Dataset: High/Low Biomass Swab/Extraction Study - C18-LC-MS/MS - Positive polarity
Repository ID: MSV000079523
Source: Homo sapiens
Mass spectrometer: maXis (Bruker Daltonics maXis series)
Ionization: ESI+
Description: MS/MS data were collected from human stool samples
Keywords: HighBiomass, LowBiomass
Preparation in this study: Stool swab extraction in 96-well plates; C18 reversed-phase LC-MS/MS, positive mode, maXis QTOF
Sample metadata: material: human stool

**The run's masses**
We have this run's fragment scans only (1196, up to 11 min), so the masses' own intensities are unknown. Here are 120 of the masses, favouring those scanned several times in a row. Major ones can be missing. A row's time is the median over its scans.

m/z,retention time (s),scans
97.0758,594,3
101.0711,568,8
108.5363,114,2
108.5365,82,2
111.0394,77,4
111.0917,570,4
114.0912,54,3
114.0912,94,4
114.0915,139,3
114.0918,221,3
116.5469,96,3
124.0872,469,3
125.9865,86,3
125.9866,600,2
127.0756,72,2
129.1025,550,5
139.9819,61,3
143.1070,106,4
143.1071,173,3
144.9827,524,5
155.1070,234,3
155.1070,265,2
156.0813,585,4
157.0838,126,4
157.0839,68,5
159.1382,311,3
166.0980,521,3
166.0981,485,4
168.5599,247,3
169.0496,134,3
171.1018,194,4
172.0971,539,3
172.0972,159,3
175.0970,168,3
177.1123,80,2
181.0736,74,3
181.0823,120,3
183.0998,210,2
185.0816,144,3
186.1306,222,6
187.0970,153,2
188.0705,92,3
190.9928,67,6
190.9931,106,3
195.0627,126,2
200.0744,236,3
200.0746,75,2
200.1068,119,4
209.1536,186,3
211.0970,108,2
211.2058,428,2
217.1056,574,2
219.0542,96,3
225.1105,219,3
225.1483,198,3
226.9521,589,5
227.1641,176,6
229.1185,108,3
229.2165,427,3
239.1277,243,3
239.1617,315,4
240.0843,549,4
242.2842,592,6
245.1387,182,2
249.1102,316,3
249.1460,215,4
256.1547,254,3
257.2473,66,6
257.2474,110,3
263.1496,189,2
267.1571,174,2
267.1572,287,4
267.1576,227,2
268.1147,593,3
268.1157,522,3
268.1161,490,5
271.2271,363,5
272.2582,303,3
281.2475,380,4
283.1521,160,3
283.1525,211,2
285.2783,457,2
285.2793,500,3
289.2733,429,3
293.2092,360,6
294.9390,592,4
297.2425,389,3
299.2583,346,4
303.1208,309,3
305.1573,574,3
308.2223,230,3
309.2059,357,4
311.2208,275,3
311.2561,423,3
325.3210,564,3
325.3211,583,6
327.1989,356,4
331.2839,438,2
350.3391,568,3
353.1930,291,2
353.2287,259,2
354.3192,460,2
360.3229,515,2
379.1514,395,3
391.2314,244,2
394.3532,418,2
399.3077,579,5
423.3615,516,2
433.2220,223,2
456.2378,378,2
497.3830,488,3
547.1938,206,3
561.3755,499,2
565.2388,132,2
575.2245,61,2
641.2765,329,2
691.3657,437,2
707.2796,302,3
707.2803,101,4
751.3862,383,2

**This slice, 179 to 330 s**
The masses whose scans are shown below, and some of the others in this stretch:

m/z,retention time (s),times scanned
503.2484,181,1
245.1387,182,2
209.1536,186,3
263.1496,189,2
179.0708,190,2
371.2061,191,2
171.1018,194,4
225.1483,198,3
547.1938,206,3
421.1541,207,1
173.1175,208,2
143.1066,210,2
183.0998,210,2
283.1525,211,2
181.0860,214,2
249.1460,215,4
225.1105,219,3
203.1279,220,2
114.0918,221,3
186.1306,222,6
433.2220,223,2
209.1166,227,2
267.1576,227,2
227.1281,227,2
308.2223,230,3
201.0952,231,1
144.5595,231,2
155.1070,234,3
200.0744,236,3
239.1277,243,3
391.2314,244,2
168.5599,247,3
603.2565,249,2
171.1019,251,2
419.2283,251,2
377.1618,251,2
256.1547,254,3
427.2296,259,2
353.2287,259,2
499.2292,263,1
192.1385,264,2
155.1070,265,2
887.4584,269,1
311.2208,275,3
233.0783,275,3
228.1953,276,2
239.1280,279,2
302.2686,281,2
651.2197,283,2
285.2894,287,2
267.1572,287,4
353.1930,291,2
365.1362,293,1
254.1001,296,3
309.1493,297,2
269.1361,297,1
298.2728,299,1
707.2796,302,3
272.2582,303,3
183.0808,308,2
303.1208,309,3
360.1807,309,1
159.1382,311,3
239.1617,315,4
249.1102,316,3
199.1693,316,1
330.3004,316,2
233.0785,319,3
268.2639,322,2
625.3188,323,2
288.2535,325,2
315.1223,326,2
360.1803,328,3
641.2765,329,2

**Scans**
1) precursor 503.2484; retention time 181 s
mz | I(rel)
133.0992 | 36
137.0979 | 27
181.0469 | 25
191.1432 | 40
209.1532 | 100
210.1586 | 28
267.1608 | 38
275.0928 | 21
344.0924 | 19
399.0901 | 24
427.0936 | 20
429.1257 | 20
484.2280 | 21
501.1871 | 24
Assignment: Best ion formula, uncertain: C24H39O11+. Much of the strong signal is not assigned to this ion.

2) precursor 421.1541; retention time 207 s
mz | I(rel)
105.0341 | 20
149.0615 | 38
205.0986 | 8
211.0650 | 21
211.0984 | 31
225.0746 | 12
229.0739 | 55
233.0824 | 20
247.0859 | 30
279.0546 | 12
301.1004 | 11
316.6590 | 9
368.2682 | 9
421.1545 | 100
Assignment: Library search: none. Formula candidates: C20H26N2O6P+ 0.11.

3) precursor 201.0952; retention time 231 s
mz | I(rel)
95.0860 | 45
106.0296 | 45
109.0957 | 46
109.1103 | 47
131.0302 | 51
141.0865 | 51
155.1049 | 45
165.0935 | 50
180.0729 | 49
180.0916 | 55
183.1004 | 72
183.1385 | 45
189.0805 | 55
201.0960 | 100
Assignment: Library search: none. Formula: undetermined. Low-mass fragments fit 95.0860 C7H11+.

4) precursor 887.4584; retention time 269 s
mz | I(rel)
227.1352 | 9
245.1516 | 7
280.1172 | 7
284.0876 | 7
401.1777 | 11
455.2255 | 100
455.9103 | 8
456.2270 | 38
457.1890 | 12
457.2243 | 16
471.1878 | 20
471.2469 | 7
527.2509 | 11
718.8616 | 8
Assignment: Best ion formula, uncertain: C42H72NaO18+.

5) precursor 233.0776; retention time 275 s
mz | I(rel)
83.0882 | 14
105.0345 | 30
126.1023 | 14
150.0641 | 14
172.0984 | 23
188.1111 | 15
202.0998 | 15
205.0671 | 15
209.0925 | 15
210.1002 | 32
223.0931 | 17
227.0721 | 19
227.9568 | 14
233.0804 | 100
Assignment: Best ion formula, uncertain: C11H14NaO4+. This ion alone may not settle the call. Much of the strong signal is not assigned to this ion.

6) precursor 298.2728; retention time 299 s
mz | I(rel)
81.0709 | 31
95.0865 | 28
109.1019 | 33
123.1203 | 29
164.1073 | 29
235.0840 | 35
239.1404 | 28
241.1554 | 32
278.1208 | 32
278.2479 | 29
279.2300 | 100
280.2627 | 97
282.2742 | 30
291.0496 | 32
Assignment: Fragment formulas: 280.2627 C18H34NO+, 109.1019 C8H13+. Best ion formula, uncertain: C18H36NO2+. Much of the strong signal is not assigned to this ion.

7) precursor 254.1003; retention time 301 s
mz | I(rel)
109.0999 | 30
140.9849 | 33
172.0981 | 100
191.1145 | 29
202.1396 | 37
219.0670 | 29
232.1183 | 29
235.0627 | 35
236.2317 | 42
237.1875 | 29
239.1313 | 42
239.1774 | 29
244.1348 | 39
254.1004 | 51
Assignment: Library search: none. Formula: undetermined.

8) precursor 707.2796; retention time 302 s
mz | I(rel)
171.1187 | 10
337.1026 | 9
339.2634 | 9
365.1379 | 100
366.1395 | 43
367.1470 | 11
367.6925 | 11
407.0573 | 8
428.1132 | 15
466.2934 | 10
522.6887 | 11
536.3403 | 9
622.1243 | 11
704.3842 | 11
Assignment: Tentatively Di(propylene glycol) dibenzoate, CC(COCC(C)OC(=O)c1ccccc1)OC(=O)c1ccccc1 or a related isomer (C20H22O5, [2M+Na]+). This ion alone may not settle the call.

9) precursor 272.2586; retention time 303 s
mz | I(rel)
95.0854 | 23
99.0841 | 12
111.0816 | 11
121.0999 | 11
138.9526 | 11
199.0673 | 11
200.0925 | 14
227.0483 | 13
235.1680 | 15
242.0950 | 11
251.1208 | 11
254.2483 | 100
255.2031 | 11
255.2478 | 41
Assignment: Ion formula C16H34NO2+; adduct and structure open. Much of the strong signal is not assigned to this ion.

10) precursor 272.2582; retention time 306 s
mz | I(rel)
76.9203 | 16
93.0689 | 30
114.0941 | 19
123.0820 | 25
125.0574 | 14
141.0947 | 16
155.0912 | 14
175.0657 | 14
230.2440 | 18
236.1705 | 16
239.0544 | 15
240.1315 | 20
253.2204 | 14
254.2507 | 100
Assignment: Best ion formula, uncertain: C16H34NO2+. Much of the strong signal is not assigned to this ion.

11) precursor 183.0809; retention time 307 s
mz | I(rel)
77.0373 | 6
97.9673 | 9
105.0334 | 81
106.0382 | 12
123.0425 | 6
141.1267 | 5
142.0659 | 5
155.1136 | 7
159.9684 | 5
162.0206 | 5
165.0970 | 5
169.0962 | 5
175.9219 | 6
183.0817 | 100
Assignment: [M+H]+ of C13H10O; best candidate, uncertain: Benzophenone, O=C(c1ccccc1)c1ccccc1. Likely class: Benzene and substituted derivatives.
Ranked candidates for C13H10O [M+H]+:
  Benzophenone, O=C(c1ccccc1)c1ccccc1: 0.56
  something else: 0.44

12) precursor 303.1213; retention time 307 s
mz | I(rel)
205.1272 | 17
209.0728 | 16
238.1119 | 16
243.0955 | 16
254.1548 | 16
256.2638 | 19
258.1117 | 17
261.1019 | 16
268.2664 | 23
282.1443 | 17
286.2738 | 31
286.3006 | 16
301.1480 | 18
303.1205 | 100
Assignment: Best ion formula, uncertain: C15H20NaO5+. This ion alone may not settle the call. Much of the strong signal is not assigned to this ion.

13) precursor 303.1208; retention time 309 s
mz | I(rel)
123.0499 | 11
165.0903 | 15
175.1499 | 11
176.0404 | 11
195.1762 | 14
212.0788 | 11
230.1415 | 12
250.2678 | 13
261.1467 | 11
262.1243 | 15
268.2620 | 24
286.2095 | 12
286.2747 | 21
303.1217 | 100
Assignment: Best ion formula, uncertain: C15H20NaO5+. This ion alone may not settle the call. Much of the strong signal is not assigned to this ion.

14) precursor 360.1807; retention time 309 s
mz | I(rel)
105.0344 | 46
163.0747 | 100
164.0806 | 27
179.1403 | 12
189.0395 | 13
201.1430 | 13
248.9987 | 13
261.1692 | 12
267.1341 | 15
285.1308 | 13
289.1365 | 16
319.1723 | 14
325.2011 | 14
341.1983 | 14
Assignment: Best ion formula, uncertain: C20H26NO5+. Much of the strong signal is not assigned to this ion.

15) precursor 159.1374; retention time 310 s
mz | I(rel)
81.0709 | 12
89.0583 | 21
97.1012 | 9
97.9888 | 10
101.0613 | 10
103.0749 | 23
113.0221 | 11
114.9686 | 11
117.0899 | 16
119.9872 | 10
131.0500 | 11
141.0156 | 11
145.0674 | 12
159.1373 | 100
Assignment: Ion formula C9H19O2+; adduct and structure open. A better scan would help confirm this.

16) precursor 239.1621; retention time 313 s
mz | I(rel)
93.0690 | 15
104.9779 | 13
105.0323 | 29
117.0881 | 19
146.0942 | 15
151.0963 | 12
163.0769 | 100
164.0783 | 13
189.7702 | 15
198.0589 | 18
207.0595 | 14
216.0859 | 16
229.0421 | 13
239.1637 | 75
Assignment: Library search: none. Formula: undetermined.

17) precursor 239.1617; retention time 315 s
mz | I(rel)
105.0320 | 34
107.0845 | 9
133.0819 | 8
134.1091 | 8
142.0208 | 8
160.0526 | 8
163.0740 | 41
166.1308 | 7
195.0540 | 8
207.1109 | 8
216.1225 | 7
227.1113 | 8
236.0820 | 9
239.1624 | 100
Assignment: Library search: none. Formula: undetermined.

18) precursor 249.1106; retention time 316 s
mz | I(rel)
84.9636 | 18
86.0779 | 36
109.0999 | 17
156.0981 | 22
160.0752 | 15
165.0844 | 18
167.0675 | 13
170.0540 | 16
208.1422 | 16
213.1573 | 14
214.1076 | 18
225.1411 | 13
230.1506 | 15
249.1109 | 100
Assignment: Best ion formula, uncertain: C12H18NaO4+. A better scan would help confirm this.

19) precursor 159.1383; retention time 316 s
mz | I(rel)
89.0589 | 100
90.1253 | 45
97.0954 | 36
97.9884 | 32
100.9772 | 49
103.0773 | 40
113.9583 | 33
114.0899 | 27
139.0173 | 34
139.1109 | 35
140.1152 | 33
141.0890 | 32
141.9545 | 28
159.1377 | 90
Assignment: C9H19O2+; most likely C9H18O2 as [M+H]+. No structure assigned. Much of the strong signal is not assigned to this ion.

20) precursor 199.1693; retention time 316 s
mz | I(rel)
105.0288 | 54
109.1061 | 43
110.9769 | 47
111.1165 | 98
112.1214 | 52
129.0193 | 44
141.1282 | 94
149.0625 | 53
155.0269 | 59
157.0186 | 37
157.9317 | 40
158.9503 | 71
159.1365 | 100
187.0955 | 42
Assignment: Fragment formulas: 141.1282 C9H17O+, 111.1165 C8H15+. Best ion formula, uncertain: C12H23O2+. Much of the strong signal is not assigned to this ion.

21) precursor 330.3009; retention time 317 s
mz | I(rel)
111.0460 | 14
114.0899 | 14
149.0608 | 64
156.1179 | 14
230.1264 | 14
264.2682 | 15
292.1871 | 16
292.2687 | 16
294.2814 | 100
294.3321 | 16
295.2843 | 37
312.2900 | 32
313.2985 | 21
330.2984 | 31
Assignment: Assigned ions: 312.2900 C19H38NO2+, 294.2814 C19H36NO+, 264.2682 C18H34N+. Best ion formula, uncertain: C19H40NO3+.

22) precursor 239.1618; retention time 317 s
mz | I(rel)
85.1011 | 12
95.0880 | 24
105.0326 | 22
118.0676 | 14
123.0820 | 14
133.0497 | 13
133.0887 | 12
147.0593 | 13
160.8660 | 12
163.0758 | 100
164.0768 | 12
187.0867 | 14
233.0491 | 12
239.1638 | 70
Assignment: Best ion formula, uncertain: C12H24NaO3+. The call may need more than this one scan. Much of the strong signal is not assigned to this ion.

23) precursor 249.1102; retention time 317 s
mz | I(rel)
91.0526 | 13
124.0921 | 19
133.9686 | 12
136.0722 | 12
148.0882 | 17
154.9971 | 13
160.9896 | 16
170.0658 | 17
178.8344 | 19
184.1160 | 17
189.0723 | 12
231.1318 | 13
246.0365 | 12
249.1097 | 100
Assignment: Best ion formula, uncertain: C12H18NaO4+. A better scan would help confirm this. Much of the strong signal is not assigned to this ion.

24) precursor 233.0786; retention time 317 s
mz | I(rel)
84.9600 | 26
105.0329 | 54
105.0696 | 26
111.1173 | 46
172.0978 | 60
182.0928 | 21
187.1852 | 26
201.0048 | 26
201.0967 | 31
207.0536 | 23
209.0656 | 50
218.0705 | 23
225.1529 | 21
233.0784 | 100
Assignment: Best ion formula, uncertain: C11H14NaO4+. This ion alone may not settle the call. Much of the strong signal is not assigned to this ion.

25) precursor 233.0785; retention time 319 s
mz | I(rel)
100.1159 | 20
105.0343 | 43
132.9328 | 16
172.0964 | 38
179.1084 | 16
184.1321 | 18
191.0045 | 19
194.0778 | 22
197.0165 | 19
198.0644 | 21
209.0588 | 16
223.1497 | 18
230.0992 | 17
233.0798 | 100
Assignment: Best ion formula, uncertain: C11H14NaO4+. This ion alone may not settle the call. Much of the strong signal is not assigned to this ion.

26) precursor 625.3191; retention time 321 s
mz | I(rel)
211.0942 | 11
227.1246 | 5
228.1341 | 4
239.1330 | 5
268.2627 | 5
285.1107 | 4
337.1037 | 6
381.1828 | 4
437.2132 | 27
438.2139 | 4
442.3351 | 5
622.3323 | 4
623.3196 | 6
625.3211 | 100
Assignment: Best ion formula, uncertain: C30H50NaO12+.

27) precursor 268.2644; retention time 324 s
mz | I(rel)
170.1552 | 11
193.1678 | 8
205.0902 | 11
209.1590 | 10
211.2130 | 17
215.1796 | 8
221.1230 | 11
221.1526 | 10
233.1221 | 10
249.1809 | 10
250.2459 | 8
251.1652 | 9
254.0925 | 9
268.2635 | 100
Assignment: Best ion formula, uncertain: C17H34NO+. A better scan would help confirm this.

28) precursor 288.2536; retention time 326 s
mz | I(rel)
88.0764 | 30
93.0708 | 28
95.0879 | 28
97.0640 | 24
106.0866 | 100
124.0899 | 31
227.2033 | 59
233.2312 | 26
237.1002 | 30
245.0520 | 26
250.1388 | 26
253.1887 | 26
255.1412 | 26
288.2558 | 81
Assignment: Tentatively Lauryl diethanolamide, CCCCCCCCCCCC(=O)N(CCO)CCO or a related isomer (C16H33NO3, [M+H]+). Much of the strong signal is not assigned to this ion.

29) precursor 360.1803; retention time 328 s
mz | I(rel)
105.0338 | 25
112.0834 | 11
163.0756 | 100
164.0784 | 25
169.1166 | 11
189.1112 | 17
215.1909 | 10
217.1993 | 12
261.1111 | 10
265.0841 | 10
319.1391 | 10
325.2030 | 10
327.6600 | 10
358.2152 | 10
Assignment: Assigned product ions: 163.0756 C10H11O2+, 105.0338 C7H5O+. Best ion formula, uncertain: C20H26NO5+.

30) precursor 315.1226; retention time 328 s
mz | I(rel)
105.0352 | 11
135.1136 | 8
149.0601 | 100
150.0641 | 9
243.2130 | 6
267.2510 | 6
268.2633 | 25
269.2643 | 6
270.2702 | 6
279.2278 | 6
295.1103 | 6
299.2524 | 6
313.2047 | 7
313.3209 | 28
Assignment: C18H19O5+; most likely C18H18O5 as [M+H]+. No structure assigned.
Ranked candidates for C18H18O5 [M+H]+:
  Diethylene glycol dibenzoate, O=C(OCCOCCOC(=O)c1ccccc1)c1ccccc1: 0.21
  something else: 0.79

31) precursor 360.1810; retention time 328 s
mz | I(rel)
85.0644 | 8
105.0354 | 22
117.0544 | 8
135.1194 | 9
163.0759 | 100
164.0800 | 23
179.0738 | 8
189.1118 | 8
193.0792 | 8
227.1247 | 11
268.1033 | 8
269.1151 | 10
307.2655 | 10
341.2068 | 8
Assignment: Best ion formula, uncertain: C20H26NO5+.

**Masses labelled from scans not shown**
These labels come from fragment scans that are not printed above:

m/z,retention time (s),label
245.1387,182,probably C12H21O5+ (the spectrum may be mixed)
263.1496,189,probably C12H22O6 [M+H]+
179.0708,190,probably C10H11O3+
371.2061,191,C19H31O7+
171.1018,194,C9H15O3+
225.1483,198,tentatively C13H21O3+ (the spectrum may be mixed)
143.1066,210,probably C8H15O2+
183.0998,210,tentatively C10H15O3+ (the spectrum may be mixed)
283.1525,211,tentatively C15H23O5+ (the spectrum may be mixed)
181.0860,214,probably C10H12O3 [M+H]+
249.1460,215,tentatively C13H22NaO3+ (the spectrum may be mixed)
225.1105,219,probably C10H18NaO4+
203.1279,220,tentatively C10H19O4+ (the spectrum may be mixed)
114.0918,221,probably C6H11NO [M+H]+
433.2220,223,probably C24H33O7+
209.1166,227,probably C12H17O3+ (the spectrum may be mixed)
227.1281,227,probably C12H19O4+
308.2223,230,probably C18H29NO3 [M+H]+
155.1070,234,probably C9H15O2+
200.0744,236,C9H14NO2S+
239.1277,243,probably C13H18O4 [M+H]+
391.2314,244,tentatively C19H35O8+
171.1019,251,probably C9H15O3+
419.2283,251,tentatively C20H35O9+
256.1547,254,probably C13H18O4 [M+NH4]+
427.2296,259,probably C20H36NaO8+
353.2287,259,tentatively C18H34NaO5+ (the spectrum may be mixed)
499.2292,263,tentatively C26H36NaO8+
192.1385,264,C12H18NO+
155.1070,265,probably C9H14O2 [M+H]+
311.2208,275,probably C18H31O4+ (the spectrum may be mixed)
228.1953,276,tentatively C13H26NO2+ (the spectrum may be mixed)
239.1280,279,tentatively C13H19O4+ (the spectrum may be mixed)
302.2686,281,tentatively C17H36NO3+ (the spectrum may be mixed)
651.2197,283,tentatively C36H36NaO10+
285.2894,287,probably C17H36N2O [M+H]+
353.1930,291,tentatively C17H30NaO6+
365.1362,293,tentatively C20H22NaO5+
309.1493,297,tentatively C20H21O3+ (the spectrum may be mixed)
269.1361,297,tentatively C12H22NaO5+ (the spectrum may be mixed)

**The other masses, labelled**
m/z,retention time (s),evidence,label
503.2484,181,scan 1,tentatively C24H39O11+ (the spectrum may be mixed)
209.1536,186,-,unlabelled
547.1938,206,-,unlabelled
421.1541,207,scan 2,unlabelled
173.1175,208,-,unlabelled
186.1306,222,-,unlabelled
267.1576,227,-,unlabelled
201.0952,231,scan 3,unlabelled
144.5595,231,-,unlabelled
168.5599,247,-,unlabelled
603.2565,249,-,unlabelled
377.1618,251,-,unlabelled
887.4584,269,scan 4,tentatively C42H72NaO18+
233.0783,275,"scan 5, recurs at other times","tentatively C11H14NaO4+ (the spectrum may be mixed) (perhaps background, or a peak's tail)"
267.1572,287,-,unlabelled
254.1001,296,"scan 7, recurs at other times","unlabelled (perhaps background, or a peak's tail)"
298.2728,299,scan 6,tentatively C18H36NO2+ (the spectrum may be mixed)
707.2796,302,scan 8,"tentatively Di(propylene glycol) dibenzoate or an isomer, C20H22O5 [2M+Na]+, usually a lab contaminant"
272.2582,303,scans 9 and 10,probably C16H34NO2+ (the spectrum may be mixed)
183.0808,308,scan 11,"tentatively Benzophenone, C13H10O [M+H]+, usually a lab contaminant"
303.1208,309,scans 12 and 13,tentatively C15H20NaO5+ (the spectrum may be mixed)
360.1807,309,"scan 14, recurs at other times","tentatively C20H26NO5+ (the spectrum may be mixed) (perhaps background, or a peak's tail)"
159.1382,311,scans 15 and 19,probably C9H18O2 [M+H]+ (the spectrum may be mixed)
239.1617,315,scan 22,tentatively C12H24NaO3+ (the spectrum may be mixed)
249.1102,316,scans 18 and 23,tentatively C12H18NaO4+
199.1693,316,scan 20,tentatively C12H23O2+ (the spectrum may be mixed)
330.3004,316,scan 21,tentatively C19H40NO3+
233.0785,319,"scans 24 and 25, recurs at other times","tentatively C11H14NaO4+ (the spectrum may be mixed) (perhaps background, or a peak's tail)"
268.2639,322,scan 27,tentatively C17H34NO+
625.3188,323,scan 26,tentatively C30H50NaO12+
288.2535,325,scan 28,"tentatively Lauryl diethanolamide or an isomer, C16H33NO3 [M+H]+ (the spectrum may be mixed), usually a lab contaminant"
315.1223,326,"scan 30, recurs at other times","probably C18H18O5 [M+H]+ (perhaps background, or a peak's tail)"
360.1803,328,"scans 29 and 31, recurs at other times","tentatively C20H26NO5+ (perhaps background, or a peak's tail)"
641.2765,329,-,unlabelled